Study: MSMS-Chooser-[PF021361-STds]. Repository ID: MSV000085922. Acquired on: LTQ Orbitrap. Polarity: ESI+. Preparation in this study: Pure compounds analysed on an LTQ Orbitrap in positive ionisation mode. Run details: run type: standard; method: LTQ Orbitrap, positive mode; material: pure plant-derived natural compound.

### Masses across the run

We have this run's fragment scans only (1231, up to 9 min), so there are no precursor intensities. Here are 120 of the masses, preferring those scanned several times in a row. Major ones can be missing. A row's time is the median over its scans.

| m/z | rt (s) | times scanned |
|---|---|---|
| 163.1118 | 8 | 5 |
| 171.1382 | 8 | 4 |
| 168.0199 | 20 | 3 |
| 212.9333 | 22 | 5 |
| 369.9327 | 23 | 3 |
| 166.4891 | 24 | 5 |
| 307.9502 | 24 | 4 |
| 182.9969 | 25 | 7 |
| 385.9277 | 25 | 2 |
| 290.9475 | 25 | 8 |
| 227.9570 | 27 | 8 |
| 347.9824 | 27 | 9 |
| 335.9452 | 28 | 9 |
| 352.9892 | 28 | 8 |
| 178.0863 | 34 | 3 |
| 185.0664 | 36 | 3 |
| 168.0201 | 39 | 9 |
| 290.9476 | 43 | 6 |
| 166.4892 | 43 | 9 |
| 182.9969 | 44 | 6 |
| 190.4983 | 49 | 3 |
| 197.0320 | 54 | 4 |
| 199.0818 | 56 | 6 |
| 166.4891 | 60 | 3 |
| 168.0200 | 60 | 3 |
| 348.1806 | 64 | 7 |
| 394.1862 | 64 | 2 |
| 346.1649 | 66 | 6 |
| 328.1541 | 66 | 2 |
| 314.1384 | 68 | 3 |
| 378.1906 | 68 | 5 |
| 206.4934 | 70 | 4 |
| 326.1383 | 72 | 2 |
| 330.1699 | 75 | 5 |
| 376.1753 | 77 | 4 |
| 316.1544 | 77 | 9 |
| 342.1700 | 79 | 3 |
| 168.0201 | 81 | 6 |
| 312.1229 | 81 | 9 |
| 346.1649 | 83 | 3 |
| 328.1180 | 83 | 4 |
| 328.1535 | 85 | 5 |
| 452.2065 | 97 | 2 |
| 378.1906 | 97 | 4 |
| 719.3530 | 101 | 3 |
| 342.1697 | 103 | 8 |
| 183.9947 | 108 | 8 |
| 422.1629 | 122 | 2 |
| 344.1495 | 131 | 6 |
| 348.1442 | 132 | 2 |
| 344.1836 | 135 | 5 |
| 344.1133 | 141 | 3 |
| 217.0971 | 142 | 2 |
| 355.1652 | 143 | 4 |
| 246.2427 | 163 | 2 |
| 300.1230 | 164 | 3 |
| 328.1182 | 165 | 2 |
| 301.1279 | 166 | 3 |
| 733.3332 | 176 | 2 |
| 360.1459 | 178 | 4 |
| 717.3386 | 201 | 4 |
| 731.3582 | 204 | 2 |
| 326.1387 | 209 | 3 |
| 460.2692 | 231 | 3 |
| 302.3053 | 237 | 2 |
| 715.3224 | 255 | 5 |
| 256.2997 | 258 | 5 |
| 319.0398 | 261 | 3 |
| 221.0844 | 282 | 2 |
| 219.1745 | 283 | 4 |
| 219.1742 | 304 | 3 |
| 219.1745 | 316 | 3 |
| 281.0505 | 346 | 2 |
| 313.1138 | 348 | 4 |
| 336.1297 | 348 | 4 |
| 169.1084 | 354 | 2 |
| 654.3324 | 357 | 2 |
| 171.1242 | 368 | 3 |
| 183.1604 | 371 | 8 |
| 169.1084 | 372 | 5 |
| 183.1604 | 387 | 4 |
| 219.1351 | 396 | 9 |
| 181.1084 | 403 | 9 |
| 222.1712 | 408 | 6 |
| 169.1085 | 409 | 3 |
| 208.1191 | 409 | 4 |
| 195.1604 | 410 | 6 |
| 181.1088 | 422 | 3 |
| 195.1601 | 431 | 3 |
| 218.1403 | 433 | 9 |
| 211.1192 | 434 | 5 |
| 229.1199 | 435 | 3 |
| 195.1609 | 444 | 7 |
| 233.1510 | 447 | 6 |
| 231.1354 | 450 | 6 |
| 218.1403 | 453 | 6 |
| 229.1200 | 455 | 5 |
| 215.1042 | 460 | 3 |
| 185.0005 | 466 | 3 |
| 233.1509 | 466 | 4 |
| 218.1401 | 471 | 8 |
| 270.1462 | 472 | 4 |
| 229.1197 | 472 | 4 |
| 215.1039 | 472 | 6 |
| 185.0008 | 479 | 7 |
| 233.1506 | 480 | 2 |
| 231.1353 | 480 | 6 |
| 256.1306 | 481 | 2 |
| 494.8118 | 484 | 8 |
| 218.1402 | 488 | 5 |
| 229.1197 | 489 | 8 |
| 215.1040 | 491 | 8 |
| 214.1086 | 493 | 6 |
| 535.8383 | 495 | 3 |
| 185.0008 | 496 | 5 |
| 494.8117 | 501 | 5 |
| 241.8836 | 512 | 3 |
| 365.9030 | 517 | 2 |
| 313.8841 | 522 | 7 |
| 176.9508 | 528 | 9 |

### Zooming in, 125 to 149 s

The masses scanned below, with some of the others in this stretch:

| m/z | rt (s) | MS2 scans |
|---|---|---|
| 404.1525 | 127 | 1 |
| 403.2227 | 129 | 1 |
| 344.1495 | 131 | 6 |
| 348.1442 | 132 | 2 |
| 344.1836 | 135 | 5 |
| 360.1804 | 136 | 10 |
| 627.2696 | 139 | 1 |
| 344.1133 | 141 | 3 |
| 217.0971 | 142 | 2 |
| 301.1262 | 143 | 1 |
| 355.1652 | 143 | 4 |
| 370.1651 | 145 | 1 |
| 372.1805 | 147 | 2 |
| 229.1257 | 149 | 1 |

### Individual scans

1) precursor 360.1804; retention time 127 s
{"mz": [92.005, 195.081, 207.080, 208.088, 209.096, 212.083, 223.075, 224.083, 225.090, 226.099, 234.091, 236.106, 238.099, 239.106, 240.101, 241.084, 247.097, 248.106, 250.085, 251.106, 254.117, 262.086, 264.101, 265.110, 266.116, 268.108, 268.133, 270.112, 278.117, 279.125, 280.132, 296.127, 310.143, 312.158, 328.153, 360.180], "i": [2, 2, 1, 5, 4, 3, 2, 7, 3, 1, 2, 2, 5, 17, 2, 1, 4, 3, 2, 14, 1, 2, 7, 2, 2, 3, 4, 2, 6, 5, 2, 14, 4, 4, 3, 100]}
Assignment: Likely formula C20H25NO5 ([M+H]+, ion C20H26NO5+).
Annotated peaks:
  360.180: C20H26NO5+ precursor
  328.153: C19H22NO4+
  312.158: C19H22NO3+
  310.143: C19H20NO3+
  296.127: C18H18NO3+
  280.132: C18H18NO2+
  278.117: C18H16NO2+
  270.112: C16H16NO3+
  268.133: C17H18NO2+
  266.116: C17H16NO2+
  264.101: C17H14NO2+
  262.086: C17H12NO2+
  254.117: C16H16NO2+
  251.106: C17H15O2+
  248.106: C17H14NO+
  247.097: C14H15O4+
  241.084: C15H13O3+
  240.101: C15H14NO2+
  239.106: C16H15O2+
  225.090: C15H13O2+
  209.096: C15H13O+
  195.081: C14H11O+

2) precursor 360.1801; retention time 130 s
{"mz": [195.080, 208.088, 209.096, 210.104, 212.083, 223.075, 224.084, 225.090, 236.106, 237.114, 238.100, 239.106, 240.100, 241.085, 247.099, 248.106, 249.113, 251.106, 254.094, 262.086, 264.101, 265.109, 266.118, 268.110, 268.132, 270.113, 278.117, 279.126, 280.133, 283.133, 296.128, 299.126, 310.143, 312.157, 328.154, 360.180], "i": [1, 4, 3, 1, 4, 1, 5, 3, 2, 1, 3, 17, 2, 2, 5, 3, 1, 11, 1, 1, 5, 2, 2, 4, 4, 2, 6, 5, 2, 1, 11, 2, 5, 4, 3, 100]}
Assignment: Likely formula C20H25NO5 ([M+H]+, ion C20H26NO5+).
Annotated peaks:
  360.180: C20H26NO5+ precursor
  328.154: C19H22NO4+
  312.157: C19H22NO3+
  310.143: C19H20NO3+
  299.126: C18H19O4+
  296.128: C18H18NO3+
  283.133: C18H19O3+
  280.133: C18H18NO2+
  278.117: C18H16NO2+
  270.113: C16H16NO3+
  268.132: C17H18NO2+
  266.118: C17H16NO2+
  265.109: C14H17O5+
  264.101: C17H14NO2+
  262.086: C17H12NO2+
  251.106: C17H15O2+
  249.113: C14H17O4+
  248.106: C17H14NO+
  247.099: C14H15O4+
  241.085: C15H13O3+
  240.100: C15H14NO2+
  239.106: C16H15O2+
  237.114: C13H17O4+
  209.096: C15H13O+
  195.080: C14H11O+

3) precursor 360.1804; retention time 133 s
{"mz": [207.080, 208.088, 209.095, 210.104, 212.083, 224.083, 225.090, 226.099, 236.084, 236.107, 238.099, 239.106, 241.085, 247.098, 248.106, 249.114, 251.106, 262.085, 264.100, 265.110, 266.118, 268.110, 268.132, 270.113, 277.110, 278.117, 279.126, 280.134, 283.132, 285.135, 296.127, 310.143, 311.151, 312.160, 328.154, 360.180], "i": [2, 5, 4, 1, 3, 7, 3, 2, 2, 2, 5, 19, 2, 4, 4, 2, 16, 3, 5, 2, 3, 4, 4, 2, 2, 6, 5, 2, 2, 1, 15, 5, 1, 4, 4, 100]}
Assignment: Likely formula C20H25NO5 ([M+H]+, ion C20H26NO5+).
Annotated peaks:
  360.180: C20H26NO5+ precursor
  328.154: C19H22NO4+
  312.160: C19H22NO3+
  310.143: C19H20NO3+
  296.127: C18H18NO3+
  283.132: C18H19O3+
  280.134: C18H18NO2+
  278.117: C18H16NO2+
  270.113: C16H16NO3+
  268.132: C17H18NO2+
  266.118: C17H16NO2+
  262.085: C17H12NO2+
  251.106: C17H15O2+
  249.114: C14H17O4+
  248.106: C17H14NO+
  247.098: C14H15O4+
  241.085: C15H13O3+
  239.106: C16H15O2+
  225.090: C15H13O2+
  209.095: C15H13O+

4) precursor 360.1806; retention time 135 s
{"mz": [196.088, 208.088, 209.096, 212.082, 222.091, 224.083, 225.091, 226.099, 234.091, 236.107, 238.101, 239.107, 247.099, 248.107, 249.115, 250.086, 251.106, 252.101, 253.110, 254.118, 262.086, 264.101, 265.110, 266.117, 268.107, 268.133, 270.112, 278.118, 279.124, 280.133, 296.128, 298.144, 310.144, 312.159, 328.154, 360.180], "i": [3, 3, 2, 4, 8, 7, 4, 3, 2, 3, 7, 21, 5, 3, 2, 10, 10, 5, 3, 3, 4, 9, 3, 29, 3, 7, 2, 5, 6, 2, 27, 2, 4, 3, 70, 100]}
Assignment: Likely formula C20H25NO5 ([M+H]+, ion C20H26NO5+).
Annotated peaks:
  360.180: C20H26NO5+ precursor
  328.154: C19H22NO4+
  312.159: C19H22NO3+
  310.144: C19H20NO3+
  296.128: C18H18NO3+
  279.124: C15H19O5+
  278.118: C18H16NO2+
  268.133: C17H18NO2+
  266.117: C17H16NO2+
  264.101: C17H14NO2+
  262.086: C17H12NO2+
  251.106: C17H15O2+
  248.107: C17H14NO+
  239.107: C16H15O2+
  225.091: C15H13O2+

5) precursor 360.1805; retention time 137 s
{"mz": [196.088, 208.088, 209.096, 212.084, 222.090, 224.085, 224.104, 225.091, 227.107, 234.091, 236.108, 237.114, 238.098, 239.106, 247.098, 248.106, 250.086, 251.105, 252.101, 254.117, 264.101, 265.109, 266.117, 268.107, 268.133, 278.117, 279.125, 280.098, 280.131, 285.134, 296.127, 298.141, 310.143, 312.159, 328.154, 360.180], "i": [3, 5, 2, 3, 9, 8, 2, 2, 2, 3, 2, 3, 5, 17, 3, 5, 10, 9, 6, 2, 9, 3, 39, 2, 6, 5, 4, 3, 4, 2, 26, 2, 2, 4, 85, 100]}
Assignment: Likely formula C20H25NO5 ([M+H]+, ion C20H26NO5+).
Annotated peaks:
  360.180: C20H26NO5+ precursor
  328.154: C19H22NO4+
  312.159: C19H22NO3+
  296.127: C18H18NO3+
  278.117: C18H16NO2+
  268.133: C17H18NO2+
  266.117: C17H16NO2+
  264.101: C17H14NO2+
  251.105: C17H15O2+
  248.106: C17H14NO+
  239.106: C16H15O2+

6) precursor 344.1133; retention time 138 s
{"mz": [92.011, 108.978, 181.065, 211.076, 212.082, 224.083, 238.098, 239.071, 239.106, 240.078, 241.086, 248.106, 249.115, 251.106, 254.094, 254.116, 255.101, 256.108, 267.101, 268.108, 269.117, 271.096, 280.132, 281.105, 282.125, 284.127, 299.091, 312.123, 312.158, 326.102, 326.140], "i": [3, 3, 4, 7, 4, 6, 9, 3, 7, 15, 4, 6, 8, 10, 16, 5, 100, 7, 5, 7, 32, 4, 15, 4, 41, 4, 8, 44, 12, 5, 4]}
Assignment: C18H18NO6+ fits the precursor's mass; [M+H]+ of C18H17NO6. Structure not assigned.
Annotated peaks:
  326.102: C18H16NO5+
  299.091: C17H15O5+
  271.096: C16H15O4+
  269.117: C17H17O3+
  267.101: C17H15O3+
  255.101: C16H15O3+
  254.116: C16H16NO2+
  251.106: C17H15O2+
  248.106: C17H14NO+
  241.086: C15H13O3+
  239.106: C16H15O2+
  211.076: C14H11O2+

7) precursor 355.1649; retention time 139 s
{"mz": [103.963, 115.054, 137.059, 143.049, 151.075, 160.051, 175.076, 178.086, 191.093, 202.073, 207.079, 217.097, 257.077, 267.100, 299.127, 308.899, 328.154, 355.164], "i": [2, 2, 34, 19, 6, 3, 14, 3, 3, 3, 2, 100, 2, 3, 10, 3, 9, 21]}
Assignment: Likely formula C20H22N2O4 ([M+H]+, ion C20H23N2O4+). Likely class: Isoquinolines and derivatives.
Annotated peaks:
  355.164: C20H23N2O4+ precursor
  328.154: C19H22NO4+
  299.127: C18H19O4+
  217.097: C12H13N2O2+
  175.076: C11H11O2+
  151.075: C9H11O2+
  143.049: C10H7O+
  137.059: C8H9O2+

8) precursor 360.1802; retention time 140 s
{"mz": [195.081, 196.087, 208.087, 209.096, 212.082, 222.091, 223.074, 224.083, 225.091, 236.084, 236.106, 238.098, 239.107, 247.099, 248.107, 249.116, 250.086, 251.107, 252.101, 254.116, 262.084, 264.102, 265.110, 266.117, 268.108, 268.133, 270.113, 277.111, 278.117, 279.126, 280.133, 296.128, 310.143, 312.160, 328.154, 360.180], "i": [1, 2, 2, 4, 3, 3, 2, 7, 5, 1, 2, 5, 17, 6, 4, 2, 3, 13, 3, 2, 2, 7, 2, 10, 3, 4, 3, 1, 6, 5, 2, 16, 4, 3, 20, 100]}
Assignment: Likely formula C20H25NO5 ([M+H]+, ion C20H26NO5+).
Annotated peaks:
  360.180: C20H26NO5+ precursor
  328.154: C19H22NO4+
  312.160: C19H22NO3+
  310.143: C19H20NO3+
  296.128: C18H18NO3+
  280.133: C18H18NO2+
  278.117: C18H16NO2+
  270.113: C16H16NO3+
  268.133: C17H18NO2+
  266.117: C17H16NO2+
  264.102: C17H14NO2+
  254.116: C16H16NO2+
  251.107: C17H15O2+
  248.107: C17H14NO+
  239.107: C16H15O2+
  225.091: C15H13O2+
  209.096: C15H13O+
  195.081: C14H11O+

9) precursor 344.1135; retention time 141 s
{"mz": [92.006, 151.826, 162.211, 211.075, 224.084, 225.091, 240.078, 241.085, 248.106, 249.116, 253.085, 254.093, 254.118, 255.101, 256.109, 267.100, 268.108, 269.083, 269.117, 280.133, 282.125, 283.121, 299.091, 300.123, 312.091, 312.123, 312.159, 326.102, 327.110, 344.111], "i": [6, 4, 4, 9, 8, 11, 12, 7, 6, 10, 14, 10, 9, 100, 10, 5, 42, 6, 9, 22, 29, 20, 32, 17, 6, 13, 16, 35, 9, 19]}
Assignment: Ion formula probably C18H18NO6+.
Annotated peaks:
  344.111: C18H18NO6+ precursor
  326.102: C18H16NO5+
  300.123: C17H18NO4+
  299.091: C17H15O5+
  269.117: C17H17O3+
  269.083: C16H13O4+
  267.100: C17H15O3+
  255.101: C16H15O3+
  254.118: C16H16NO2+
  253.085: C16H13O3+
  248.106: C17H14NO+
  241.085: C15H13O3+
  225.091: C15H13O2+
  211.075: C14H11O2+

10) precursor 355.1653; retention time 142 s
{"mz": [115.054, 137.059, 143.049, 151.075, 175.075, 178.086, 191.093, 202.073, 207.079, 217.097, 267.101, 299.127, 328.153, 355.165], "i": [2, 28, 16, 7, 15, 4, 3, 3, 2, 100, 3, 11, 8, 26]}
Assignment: Likely formula C20H22N2O4 ([M+H]+, ion C20H23N2O4+). Likely class: Isoquinolines and derivatives.
Annotated peaks:
  355.165: C20H23N2O4+ precursor
  328.153: C19H22NO4+
  299.127: C18H19O4+
  217.097: C12H13N2O2+
  175.075: C11H11O2+
  151.075: C9H11O2+
  143.049: C10H7O+
  137.059: C8H9O2+

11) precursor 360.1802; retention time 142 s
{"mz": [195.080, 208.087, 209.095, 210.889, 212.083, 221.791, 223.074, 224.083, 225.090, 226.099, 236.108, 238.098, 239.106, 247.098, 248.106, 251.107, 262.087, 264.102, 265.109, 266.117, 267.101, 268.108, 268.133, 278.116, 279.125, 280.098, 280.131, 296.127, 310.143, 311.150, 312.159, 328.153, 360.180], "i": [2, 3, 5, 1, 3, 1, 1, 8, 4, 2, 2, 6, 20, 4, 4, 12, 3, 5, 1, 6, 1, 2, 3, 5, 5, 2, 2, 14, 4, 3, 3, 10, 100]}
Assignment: Likely formula C20H25NO5 ([M+H]+, ion C20H26NO5+).
Annotated peaks:
  360.180: C20H26NO5+ precursor
  328.153: C19H22NO4+
  312.159: C19H22NO3+
  310.143: C19H20NO3+
  296.127: C18H18NO3+
  280.098: C17H14NO3+
  279.125: C15H19O5+
  278.116: C18H16NO2+
  268.133: C17H18NO2+
  267.101: C17H15O3+
  266.117: C17H16NO2+
  265.109: C14H17O5+
  264.102: C17H14NO2+
  262.087: C17H12NO2+
  251.107: C17H15O2+
  248.106: C17H14NO+
  247.098: C14H15O4+
  239.106: C16H15O2+
  225.090: C15H13O2+
  209.095: C15H13O+
  195.080: C14H11O+

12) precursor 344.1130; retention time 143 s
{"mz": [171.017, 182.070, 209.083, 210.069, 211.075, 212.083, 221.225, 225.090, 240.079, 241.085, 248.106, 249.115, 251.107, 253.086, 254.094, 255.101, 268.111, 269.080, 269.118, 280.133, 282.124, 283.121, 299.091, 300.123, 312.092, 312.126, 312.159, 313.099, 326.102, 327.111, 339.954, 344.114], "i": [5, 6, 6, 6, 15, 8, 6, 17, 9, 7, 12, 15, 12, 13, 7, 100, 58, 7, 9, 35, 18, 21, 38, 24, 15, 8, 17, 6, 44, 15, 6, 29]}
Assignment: Ion formula probably C18H18NO6+.
Annotated peaks:
  344.114: C18H18NO6+ precursor
  326.102: C18H16NO5+
  300.123: C17H18NO4+
  299.091: C17H15O5+
  269.118: C17H17O3+
  269.080: C16H13O4+
  255.101: C16H15O3+
  253.086: C16H13O3+
  251.107: C17H15O2+
  248.106: C17H14NO+
  241.085: C15H13O3+
  225.090: C15H13O2+
  211.075: C14H11O2+
  209.083: C11H13O4+

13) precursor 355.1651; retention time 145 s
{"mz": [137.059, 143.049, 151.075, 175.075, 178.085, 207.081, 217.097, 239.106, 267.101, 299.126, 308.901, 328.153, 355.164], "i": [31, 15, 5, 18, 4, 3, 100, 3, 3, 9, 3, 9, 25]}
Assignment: Likely formula C20H22N2O4 ([M+H]+, ion C20H23N2O4+). Likely class: Isoquinolines and derivatives.
Annotated peaks:
  355.164: C20H23N2O4+ precursor
  328.153: C19H22NO4+
  299.126: C18H19O4+
  217.097: C12H13N2O2+
  175.075: C11H11O2+
  151.075: C9H11O2+
  143.049: C10H7O+
  137.059: C8H9O2+

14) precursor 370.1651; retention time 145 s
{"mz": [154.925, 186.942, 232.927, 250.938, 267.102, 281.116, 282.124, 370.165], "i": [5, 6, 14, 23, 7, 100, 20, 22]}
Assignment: Ion formula probably C21H24NO5+.
Annotated peaks:
  370.165: C21H24NO5+ precursor
  281.116: C18H17O3+
  267.102: C17H15O3+

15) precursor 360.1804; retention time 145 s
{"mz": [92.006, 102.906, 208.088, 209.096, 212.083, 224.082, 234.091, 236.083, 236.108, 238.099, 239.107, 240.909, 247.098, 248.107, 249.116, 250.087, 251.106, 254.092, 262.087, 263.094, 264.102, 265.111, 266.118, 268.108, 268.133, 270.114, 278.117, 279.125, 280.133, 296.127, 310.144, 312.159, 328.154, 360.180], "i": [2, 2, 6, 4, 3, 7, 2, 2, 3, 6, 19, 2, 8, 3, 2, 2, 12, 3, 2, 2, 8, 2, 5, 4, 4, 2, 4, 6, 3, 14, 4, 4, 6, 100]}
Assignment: Likely formula C20H25NO5 ([M+H]+, ion C20H26NO5+).
Annotated peaks:
  360.180: C20H26NO5+ precursor
  328.154: C19H22NO4+
  312.159: C19H22NO3+
  310.144: C19H20NO3+
  296.127: C18H18NO3+
  280.133: C18H18NO2+
  278.117: C18H16NO2+
  270.114: C16H16NO3+
  268.133: C17H18NO2+
  266.118: C17H16NO2+
  264.102: C17H14NO2+
  262.087: C17H12NO2+
  251.106: C17H15O2+
  248.107: C17H14NO+
  247.098: C14H15O4+
  239.107: C16H15O2+
  209.096: C15H13O+

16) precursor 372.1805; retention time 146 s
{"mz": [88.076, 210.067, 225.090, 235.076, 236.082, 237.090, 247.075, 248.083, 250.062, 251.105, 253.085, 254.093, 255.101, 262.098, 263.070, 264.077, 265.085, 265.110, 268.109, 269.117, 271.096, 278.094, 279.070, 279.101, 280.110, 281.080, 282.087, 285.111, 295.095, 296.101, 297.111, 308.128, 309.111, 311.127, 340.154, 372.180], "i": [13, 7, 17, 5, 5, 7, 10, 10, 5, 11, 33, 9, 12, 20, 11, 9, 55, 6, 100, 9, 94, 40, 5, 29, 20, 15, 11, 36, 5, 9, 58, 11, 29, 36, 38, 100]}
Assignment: Likely formula C21H25NO5 ([M+H]+, ion C21H26NO5+).
Annotated peaks:
  372.180: C21H26NO5+ precursor
  340.154: C20H22NO4+
  311.127: C19H19O4+
  309.111: C19H17O4+
  308.128: C19H18NO3+
  297.111: C18H17O4+
  295.095: C18H15O4+
  285.111: C17H17O4+
  279.101: C18H15O3+
  271.096: C16H15O4+
  269.117: C17H17O3+
  255.101: C16H15O3+
  253.085: C16H13O3+
  251.105: C17H15O2+
  237.090: C16H13O2+
  225.090: C15H13O2+
  88.076: C4H10NO+

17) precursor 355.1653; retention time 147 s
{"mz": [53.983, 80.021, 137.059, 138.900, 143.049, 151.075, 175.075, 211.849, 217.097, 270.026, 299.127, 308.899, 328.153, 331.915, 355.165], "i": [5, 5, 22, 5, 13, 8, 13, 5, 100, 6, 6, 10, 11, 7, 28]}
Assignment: Likely formula C20H22N2O4 ([M+H]+, ion C20H23N2O4+). Likely class: Isoquinolines and derivatives.
Annotated peaks:
  355.165: C20H23N2O4+ precursor
  328.153: C19H22NO4+
  299.127: C18H19O4+
  217.097: C12H13N2O2+
  175.075: C11H11O2+
  151.075: C9H11O2+
  143.049: C10H7O+
  137.059: C8H9O2+

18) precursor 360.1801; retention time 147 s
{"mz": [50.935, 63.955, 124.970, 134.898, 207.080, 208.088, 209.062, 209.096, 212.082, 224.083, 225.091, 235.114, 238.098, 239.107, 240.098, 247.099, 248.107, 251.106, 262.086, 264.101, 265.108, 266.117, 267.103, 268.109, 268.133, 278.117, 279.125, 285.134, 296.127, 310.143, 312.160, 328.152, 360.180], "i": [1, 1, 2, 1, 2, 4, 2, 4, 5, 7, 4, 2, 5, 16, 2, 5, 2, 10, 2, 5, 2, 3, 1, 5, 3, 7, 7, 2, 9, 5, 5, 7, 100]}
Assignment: Likely formula C20H25NO5 ([M+H]+, ion C20H26NO5+).
Annotated peaks:
  360.180: C20H26NO5+ precursor
  328.152: C19H22NO4+
  312.160: C19H22NO3+
  310.143: C19H20NO3+
  296.127: C18H18NO3+
  278.117: C18H16NO2+
  268.133: C17H18NO2+
  267.103: C17H15O3+
  266.117: C17H16NO2+
  265.108: C14H17O5+
  264.101: C17H14NO2+
  262.086: C17H12NO2+
  251.106: C17H15O2+
  248.107: C17H14NO+
  239.107: C16H15O2+
  235.114: C17H15O+
  225.091: C15H13O2+
  209.096: C15H13O+

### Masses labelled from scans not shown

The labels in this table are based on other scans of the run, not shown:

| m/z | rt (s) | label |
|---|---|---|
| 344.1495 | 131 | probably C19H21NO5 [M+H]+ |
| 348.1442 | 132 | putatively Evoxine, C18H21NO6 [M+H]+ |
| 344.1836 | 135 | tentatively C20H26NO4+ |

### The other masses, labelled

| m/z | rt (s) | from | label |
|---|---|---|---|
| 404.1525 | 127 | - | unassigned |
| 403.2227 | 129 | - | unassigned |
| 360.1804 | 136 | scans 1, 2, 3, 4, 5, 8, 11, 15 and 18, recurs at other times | probably C20H25NO5 [M+H]+ (perhaps background, or a peak's tail) |
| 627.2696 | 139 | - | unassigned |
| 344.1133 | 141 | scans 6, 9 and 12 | probably C18H17NO6 [M+H]+ |
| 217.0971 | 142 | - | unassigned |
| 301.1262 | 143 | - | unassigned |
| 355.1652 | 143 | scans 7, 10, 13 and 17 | probably C20H22N2O4 [M+H]+ |
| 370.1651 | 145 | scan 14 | tentatively C21H24NO5+ |
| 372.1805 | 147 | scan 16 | probably C21H25NO5 [M+H]+ |
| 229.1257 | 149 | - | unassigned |